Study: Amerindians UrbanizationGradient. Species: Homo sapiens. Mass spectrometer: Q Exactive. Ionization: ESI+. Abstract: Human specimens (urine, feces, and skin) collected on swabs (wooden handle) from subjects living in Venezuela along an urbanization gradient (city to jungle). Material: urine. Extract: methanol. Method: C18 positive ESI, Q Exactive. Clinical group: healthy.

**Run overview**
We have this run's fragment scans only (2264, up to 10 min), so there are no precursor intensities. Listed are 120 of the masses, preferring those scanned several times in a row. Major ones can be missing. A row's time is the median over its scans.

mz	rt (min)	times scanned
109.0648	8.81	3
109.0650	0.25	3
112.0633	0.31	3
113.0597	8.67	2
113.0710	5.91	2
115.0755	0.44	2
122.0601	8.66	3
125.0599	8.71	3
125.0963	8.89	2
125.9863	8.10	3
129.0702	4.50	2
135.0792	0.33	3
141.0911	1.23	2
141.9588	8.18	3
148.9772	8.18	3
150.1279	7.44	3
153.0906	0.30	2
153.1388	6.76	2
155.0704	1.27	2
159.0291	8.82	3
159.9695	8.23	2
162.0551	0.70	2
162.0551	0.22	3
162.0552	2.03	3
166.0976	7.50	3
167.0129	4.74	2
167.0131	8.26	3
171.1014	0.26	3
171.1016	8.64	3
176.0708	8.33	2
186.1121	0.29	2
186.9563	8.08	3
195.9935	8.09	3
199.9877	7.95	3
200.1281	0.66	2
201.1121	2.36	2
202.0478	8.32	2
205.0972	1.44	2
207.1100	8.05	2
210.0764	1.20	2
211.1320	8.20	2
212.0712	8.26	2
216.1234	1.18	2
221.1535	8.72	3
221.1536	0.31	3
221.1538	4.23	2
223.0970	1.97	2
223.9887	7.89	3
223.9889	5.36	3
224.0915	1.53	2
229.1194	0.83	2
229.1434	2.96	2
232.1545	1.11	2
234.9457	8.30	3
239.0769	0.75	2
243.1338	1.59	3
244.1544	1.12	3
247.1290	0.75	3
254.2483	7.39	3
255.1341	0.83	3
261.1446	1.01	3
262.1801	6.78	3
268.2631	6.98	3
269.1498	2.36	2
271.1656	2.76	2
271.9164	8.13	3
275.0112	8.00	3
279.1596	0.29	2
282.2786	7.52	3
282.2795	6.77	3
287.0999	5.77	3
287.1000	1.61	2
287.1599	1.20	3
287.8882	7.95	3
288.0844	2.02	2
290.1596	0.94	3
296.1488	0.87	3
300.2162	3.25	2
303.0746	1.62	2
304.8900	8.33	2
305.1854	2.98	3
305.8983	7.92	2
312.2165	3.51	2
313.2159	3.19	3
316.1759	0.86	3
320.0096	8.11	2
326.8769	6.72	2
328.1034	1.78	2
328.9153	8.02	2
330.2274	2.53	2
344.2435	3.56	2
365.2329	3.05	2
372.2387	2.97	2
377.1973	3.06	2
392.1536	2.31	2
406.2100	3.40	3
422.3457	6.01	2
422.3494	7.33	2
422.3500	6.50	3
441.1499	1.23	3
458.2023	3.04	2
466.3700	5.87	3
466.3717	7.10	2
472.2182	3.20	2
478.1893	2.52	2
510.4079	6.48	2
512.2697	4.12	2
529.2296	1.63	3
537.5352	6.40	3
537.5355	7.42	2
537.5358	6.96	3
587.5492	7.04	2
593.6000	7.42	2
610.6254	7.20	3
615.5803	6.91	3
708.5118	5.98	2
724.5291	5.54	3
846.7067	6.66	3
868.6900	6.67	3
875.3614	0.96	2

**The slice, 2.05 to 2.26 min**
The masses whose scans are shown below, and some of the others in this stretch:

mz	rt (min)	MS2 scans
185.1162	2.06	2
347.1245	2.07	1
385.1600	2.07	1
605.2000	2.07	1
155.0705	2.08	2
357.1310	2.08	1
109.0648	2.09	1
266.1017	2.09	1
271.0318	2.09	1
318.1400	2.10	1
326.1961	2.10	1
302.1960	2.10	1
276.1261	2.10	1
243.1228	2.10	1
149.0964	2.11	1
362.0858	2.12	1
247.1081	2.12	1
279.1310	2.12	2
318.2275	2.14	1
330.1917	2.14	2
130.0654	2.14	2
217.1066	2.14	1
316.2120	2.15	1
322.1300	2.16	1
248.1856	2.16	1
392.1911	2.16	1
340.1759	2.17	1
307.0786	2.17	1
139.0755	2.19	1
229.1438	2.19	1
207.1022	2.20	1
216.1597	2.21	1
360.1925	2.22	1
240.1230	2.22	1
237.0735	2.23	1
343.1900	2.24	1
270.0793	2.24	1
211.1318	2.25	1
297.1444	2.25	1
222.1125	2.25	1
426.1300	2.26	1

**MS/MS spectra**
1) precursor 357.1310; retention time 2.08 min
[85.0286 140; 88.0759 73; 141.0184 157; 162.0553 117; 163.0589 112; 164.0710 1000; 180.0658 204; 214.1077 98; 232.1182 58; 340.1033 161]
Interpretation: By mass alone: 88.0759 C4H10NO+, 85.0286 C4H5O2+. Formula: undetermined. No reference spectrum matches.

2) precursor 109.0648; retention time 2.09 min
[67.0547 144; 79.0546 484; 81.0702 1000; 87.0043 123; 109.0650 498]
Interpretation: The ion is C7H9O+. May be an in-source fragment. (p = 1.00).
Annotated peaks:
- 67.0547: C5H7+ (loss of C2H2O)
- 79.0546: C6H7+ (loss of CH2O)
- 81.0702: C6H9+ (loss of CO)
- 109.0650: C7H9O+ (precursor)

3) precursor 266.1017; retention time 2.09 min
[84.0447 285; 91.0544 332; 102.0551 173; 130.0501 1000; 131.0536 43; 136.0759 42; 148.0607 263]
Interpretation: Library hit: N-Phenylacetylglutamic acid; C13H15NO5; [M+H]+; C(CC(=O)O)C(NC(=O)Cc1ccccc1)C(=O)O. A positional isomer or stereoisomer could give the same spectrum.
Annotated peaks:
- 84.0447: C4H6NO+
- 91.0544: C7H7+ benzyl/tropylium
- 102.0551: C4H8NO2+
- 130.0501: C5H8NO3+
- 148.0607: C5H10NO4+ from *NC(CCC(=O)O)C(=O)O

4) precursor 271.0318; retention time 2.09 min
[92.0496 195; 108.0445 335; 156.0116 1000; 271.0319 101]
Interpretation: Putatively sulfamethizole (C9H10N4O2S2, [M+H]+): Cc1nnc(NS(=O)(=O)c2ccc(N)cc2)s1.
Annotated peaks:
- 92.0496: C6H6N+ from *c1ccc(N)cc1
- 108.0445: C6H6NO+
- 156.0116: C6H6NO2S+ from *S(=O)(=O)c1ccc(N)cc1
- 271.0319: C9H11N4O2S2+ (precursor)

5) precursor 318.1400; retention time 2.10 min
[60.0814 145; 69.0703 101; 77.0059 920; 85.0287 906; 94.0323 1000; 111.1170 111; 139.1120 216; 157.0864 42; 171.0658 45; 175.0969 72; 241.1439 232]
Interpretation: By mass alone: 111.1170 C8H15+, 85.0287 C4H5O2+, 69.0703 C5H9+, 60.0814 C3H10N+. Possible markers: 85.0287 (the acylcarnitine marker). Formula: undetermined. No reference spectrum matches.

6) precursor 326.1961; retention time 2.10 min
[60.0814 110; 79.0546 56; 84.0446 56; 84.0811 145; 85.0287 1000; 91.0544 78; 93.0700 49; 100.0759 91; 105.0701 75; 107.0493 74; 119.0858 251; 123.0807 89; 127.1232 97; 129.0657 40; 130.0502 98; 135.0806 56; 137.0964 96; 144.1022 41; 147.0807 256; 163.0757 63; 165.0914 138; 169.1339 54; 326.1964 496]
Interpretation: Level 3: CAR 10:3;O | C17H27NO5 | [M+H]+.
Annotated peaks:
- 60.0814: C3H10N+
- 79.0546: C6H7+
- 84.0446: C4H6NO+
- 84.0811: C5H10N+
- 85.0287: C4H5O2+
- 91.0544: C7H7+
- 93.0700: C7H9+
- 100.0759: C5H10NO+
- 105.0701: C8H9+
- 107.0493: C7H7O+
- 119.0858: C9H11+
- 123.0807: C8H11O+
- 130.0502: C5H8NO3+
- 135.0806: C9H11O+
- 137.0964: C9H13O+
- 144.1022: C7H14NO2+
- 147.0807: C10H11O+
- 163.0757: C10H11O2+
- 165.0914: C10H13O2+
- 326.1964: C17H28NO5+ (precursor)

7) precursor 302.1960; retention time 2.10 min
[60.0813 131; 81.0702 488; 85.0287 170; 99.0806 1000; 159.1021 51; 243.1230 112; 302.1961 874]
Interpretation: Likely formula C15H27NO5 ([M+H]+, ion C15H28NO5+). (p = 0.94).
Annotated peaks:
- 60.0813: C3H10N+
- 81.0702: C6H9+
- 85.0287: C4H5O2+
- 99.0806: C6H11O+
- 159.1021: C8H15O3+
- 243.1230: C12H19O5+ (loss of C3H9N)
- 302.1961: C15H28NO5+ (precursor)
Candidates for C15H27NO5 [M+H]+, with the chance of each:
- CC1CCCC(CC(=O)OC(CC(=O)[O-])C[N+](C)(C)C)O1 (in silico) (12%)
- CCC1CCC(CC(=O)OC(CC(=O)[O-])C[N+](C)(C)C)O1 (in silico) (3%)
- not listed (85%)

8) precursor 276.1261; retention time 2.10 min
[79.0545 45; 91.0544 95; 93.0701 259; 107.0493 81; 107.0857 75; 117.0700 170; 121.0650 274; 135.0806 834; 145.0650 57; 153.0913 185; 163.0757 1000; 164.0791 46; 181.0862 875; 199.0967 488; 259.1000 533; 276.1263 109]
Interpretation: The ion is C12H22NO4S+. (p = 0.99).
Annotated peaks:
- 79.0545: C6H7+
- 91.0544: C7H7+
- 93.0701: C7H9+
- 107.0493: C7H7O+
- 107.0857: C8H11+
- 117.0700: C9H9+
- 121.0650: C8H9O+
- 135.0806: C9H11O+
- 145.0650: C10H9O+
- 153.0913: C9H13O2+
- 163.0757: C10H11O2+
- 181.0862: C10H13O3+
- 199.0967: C10H15O4+ (loss of C2H7NS)
- 259.1000: C12H19O4S+ (loss of NH3)
- 276.1263: C12H22NO4S+ (precursor)

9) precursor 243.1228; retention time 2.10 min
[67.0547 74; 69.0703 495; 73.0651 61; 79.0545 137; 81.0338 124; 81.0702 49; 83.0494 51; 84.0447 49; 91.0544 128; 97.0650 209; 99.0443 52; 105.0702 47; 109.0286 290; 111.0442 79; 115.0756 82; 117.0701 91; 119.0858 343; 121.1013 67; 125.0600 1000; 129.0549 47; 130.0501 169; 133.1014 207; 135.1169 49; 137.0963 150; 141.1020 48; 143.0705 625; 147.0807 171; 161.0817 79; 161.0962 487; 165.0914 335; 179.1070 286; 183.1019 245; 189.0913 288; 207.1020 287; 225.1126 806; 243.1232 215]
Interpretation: The ion is C12H19O5+. (p = 1.00).
Annotated peaks:
- 67.0547: C5H7+
- 69.0703: C5H9+
- 73.0651: C4H9O+
- 79.0545: C6H7+
- 81.0338: C5H5O+
- 81.0702: C6H9+
- 83.0494: C5H7O+
- 91.0544: C7H7+
- 97.0650: C6H9O+
- 99.0443: C5H7O2+
- 105.0702: C8H9+
- 109.0286: C6H5O2+
- 111.0442: C6H7O2+
- 115.0756: C6H11O2+
- 117.0701: C9H9+
- 119.0858: C9H11+
- 121.1013: C9H13+
- 125.0600: C7H9O2+
- 129.0549: C6H9O3+
- 133.1014: C10H13+
- 135.1169: C10H15+
- 137.0963: C9H13O+
- 143.0705: C7H11O3+
- 147.0807: C10H11O+
- 161.0817: C7H13O4+ (loss of C5H6O)
- 161.0962: C11H13O+
- 165.0914: C10H13O2+ (loss of C2H6O3)
- 179.1070: C11H15O2+ (loss of CH2O2 + H2O)
- 183.1019: C10H15O3+ (loss of C2H4O2)
- 189.0913: C12H13O2+ (loss of 3 H2O)
- 207.1020: C12H15O3+ (loss of 2 H2O)
- 225.1126: C12H17O4+ (loss of H2O)
- 243.1232: C12H19O5+ (precursor)

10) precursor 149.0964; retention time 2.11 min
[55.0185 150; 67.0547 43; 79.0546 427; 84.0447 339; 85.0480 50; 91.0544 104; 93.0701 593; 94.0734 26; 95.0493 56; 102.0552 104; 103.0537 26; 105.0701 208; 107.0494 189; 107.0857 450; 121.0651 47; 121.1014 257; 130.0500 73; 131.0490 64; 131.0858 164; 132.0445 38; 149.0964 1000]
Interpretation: The ion is C10H13O+. (p = 1.00).
Annotated peaks:
- 55.0185: C3H3O+ (loss of C7H10)
- 67.0547: C5H7+ (loss of C5H6O)
- 79.0546: C6H7+ (loss of C4H6O)
- 91.0544: C7H7+ (loss of C3H6O)
- 93.0701: C7H9+ (loss of C3H4O)
- 95.0493: C6H7O+ (loss of C4H6)
- 103.0537: C8H7+ (loss of C2H6O)
- 105.0701: C8H9+ (loss of C2H4O)
- 107.0494: C7H7O+ (loss of C3H6)
- 107.0857: C8H11+ (loss of C2H2O)
- 121.0651: C8H9O+ (loss of C2H4)
- 121.1014: C9H13+ (loss of CO)
- 131.0858: C10H11+ (loss of H2O)
- 149.0964: C10H13O+ (precursor)

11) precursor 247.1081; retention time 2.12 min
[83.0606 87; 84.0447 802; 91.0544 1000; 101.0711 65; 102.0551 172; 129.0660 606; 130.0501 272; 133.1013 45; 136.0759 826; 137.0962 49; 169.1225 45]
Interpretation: Level 3: C13H14N2O3 | [M+H]+ | Antineoplaston A10 or isomer | O=C1CCC(NC(=O)Cc2ccccc2)C(=O)N1.
Annotated peaks:
- 83.0606: C4H7N2+
- 84.0447: C4H6NO+
- 91.0544: C7H7+
- 101.0711: C4H9N2O+
- 129.0660: C5H9N2O2+
- 136.0759: C8H10NO+

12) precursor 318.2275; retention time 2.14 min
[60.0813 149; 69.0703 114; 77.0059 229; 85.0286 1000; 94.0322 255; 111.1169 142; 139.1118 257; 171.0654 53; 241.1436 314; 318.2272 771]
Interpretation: Fragments are those of a acylcarnitine. Mass fits CAR 9:0;O, C16H31NO5, as [M+H]+. Only the carbons, unsaturation and extra oxygens of the chain are known.
Annotated peaks:
- 60.0813: C3H10N+
- 69.0703: C5H9+
- 85.0286: C4H5O2+
- 111.1169: C8H15+
- 139.1118: C9H15O+
- 171.0654: C8H11O4+
- 241.1436: C13H21O4+
- 318.2272: C16H32NO5+ (precursor)

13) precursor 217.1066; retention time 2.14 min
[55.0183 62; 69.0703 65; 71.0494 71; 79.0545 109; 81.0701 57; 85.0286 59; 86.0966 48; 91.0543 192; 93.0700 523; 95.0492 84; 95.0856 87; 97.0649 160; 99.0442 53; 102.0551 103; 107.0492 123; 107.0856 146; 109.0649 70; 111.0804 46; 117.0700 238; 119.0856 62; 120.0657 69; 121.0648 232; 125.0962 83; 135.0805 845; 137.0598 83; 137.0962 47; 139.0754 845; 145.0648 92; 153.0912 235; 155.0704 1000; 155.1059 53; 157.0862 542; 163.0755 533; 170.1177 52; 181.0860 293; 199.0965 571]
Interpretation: Likely formula C10H16O5 ([M+H]+, ion C10H17O5+). (p = 0.94).
Annotated peaks:
- 55.0183: C3H3O+
- 69.0703: C5H9+
- 71.0494: C4H7O+
- 79.0545: C6H7+
- 81.0701: C6H9+
- 85.0286: C4H5O2+
- 91.0543: C7H7+
- 93.0700: C7H9+
- 95.0492: C6H7O+
- 95.0856: C7H11+
- 97.0649: C6H9O+
- 99.0442: C5H7O2+
- 107.0492: C7H7O+
- 107.0856: C8H11+
- 109.0649: C7H9O+
- 111.0804: C7H11O+
- 117.0700: C9H9+
- 119.0856: C9H11+
- 121.0648: C8H9O+
- 125.0962: C8H13O+ (loss of C2H4O4)
- 135.0805: C9H11O+
- 137.0598: C8H9O2+
- 137.0962: C9H13O+ (loss of CH4O4)
- 139.0754: C8H11O2+ (loss of C2H6O3)
- 145.0648: C10H9O+
- 153.0912: C9H13O2+ (loss of CH2O2 + H2O)
- 155.0704: C8H11O3+ (loss of C2H6O2)
- 155.1059: C9H15O2+ (loss of CH2O3)
- 157.0862: C8H13O3+ (loss of C2H4O2)
- 163.0755: C10H11O2+ (loss of 3 H2O)
- 181.0860: C10H13O3+ (loss of 2 H2O)
- 199.0965: C10H15O4+ (loss of H2O)

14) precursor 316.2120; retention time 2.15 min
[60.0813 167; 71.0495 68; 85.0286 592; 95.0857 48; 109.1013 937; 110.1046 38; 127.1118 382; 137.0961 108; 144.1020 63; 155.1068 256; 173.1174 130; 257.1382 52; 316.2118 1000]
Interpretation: CAR 9:1;O, C16H29NO5, [M+H]+; acylcarnitine by its class-specific fragments.
Annotated peaks:
- 60.0813: C3H10N+
- 71.0495: C4H7O+
- 85.0286: C4H5O2+
- 95.0857: C7H11+
- 109.1013: C8H13+
- 127.1118: C8H15O+
- 137.0961: C9H13O+
- 144.1020: C7H14NO2+
- 155.1068: C9H15O2+
- 173.1174: C9H17O3+
- 257.1382: C13H21O5+ (loss of C3H9N)
- 316.2118: C16H30NO5+ (precursor)

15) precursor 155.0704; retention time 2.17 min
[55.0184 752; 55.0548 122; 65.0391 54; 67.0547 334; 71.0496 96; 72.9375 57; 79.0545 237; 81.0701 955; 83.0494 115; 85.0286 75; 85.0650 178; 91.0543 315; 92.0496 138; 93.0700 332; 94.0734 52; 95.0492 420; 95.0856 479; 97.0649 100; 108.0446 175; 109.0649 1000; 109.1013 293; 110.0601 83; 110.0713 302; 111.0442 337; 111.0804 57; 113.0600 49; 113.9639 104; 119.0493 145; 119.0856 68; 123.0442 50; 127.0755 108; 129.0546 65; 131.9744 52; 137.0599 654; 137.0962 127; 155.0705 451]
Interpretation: The ion is C8H11O3+. (p = 0.99).
Annotated peaks:
- 55.0184: C3H3O+
- 55.0548: C4H7+
- 65.0391: C5H5+ (loss of C3H6O3)
- 67.0547: C5H7+ (loss of C3H4O3)
- 71.0496: C4H7O+ (loss of C4H4O2)
- 79.0545: C6H7+ (loss of C2H4O3)
- 81.0701: C6H9+ (loss of C2H2O3)
- 83.0494: C5H7O+ (loss of C3H4O2)
- 85.0286: C4H5O2+ (loss of C4H6O)
- 85.0650: C5H9O+ (loss of C3H2O2)
- 91.0543: C7H7+ (loss of CH2O2 + H2O)
- 93.0700: C7H9+ (loss of CH2O3)
- 95.0492: C6H7O+ (loss of C2H4O2)
- 97.0649: C6H9O+ (loss of C2H2O2)
- 109.0649: C7H9O+ (loss of CH2O2)
- 111.0442: C6H7O2+ (loss of C2H4O)
- 111.0804: C7H11O+ (loss of CO2)
- 113.0600: C6H9O2+ (loss of C2H2O)
- 119.0493: C8H7O+ (loss of 2 H2O)
- 123.0442: C7H7O2+ (loss of CH4O)
- 127.0755: C7H11O2+ (loss of CO)
- 129.0546: C6H9O3+ (loss of C2H2)
- 137.0599: C8H9O2+ (loss of H2O)
- 155.0705: C8H11O3+ (precursor)

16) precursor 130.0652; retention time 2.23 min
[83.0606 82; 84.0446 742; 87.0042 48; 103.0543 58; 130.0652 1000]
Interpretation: Tentative composition C9H8N+. May be an in-source fragment.

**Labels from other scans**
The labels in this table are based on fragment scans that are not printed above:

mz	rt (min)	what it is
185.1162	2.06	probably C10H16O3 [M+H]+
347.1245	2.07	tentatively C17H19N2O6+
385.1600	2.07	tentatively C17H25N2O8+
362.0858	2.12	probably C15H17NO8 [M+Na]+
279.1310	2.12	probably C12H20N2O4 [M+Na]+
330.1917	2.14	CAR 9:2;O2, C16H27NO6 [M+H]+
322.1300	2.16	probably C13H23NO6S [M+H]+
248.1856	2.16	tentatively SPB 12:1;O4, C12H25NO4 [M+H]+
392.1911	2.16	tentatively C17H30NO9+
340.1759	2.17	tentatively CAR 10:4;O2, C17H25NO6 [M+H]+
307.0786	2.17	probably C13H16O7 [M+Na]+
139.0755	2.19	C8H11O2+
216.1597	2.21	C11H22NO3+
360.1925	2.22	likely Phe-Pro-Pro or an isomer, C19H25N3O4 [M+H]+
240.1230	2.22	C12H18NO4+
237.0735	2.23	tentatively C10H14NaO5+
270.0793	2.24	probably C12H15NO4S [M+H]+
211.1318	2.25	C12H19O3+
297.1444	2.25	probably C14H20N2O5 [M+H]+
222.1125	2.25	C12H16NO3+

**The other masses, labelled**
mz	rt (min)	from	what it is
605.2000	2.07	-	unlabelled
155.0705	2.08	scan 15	C8H11O3+
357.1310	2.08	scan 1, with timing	probably [M+NH4]+ of the molecule that gives 362.0858 (C15H17NO8)
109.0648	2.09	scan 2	C7H9O+
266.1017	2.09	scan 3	putatively N-Phenylacetylglutamic acid, C13H15NO5 [M+H]+
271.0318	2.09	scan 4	putatively sulfamethizole, C9H10N4O2S2 [M+H]+, often an added standard
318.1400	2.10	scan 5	unlabelled
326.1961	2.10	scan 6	CAR 10:3;O, C17H27NO5 [M+H]+
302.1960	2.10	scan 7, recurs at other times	probably C15H27NO5 [M+H]+ (perhaps background, or a peak's tail)
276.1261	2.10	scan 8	C12H22NO4S+
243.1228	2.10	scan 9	C12H19O5+
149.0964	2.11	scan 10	C10H13O+
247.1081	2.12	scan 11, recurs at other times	tentatively Antineoplaston A10 or an isomer, C13H14N2O3 [M+H]+ (perhaps background, or a peak's tail)
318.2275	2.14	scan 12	CAR 9:0;O, C16H31NO5 [M+H]+
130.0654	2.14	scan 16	tentatively C9H8N+
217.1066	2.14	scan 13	probably C10H16O5 [M+H]+
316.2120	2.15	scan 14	CAR 9:1;O, C16H29NO5 [M+H]+
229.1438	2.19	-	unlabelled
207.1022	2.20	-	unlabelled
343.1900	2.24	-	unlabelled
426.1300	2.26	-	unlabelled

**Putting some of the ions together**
- At 2.12 min, 2 masses probably come from one molecule, C15H17NO8: 362.0858 [M+Na]+ and 357.1310 [M+NH4]+.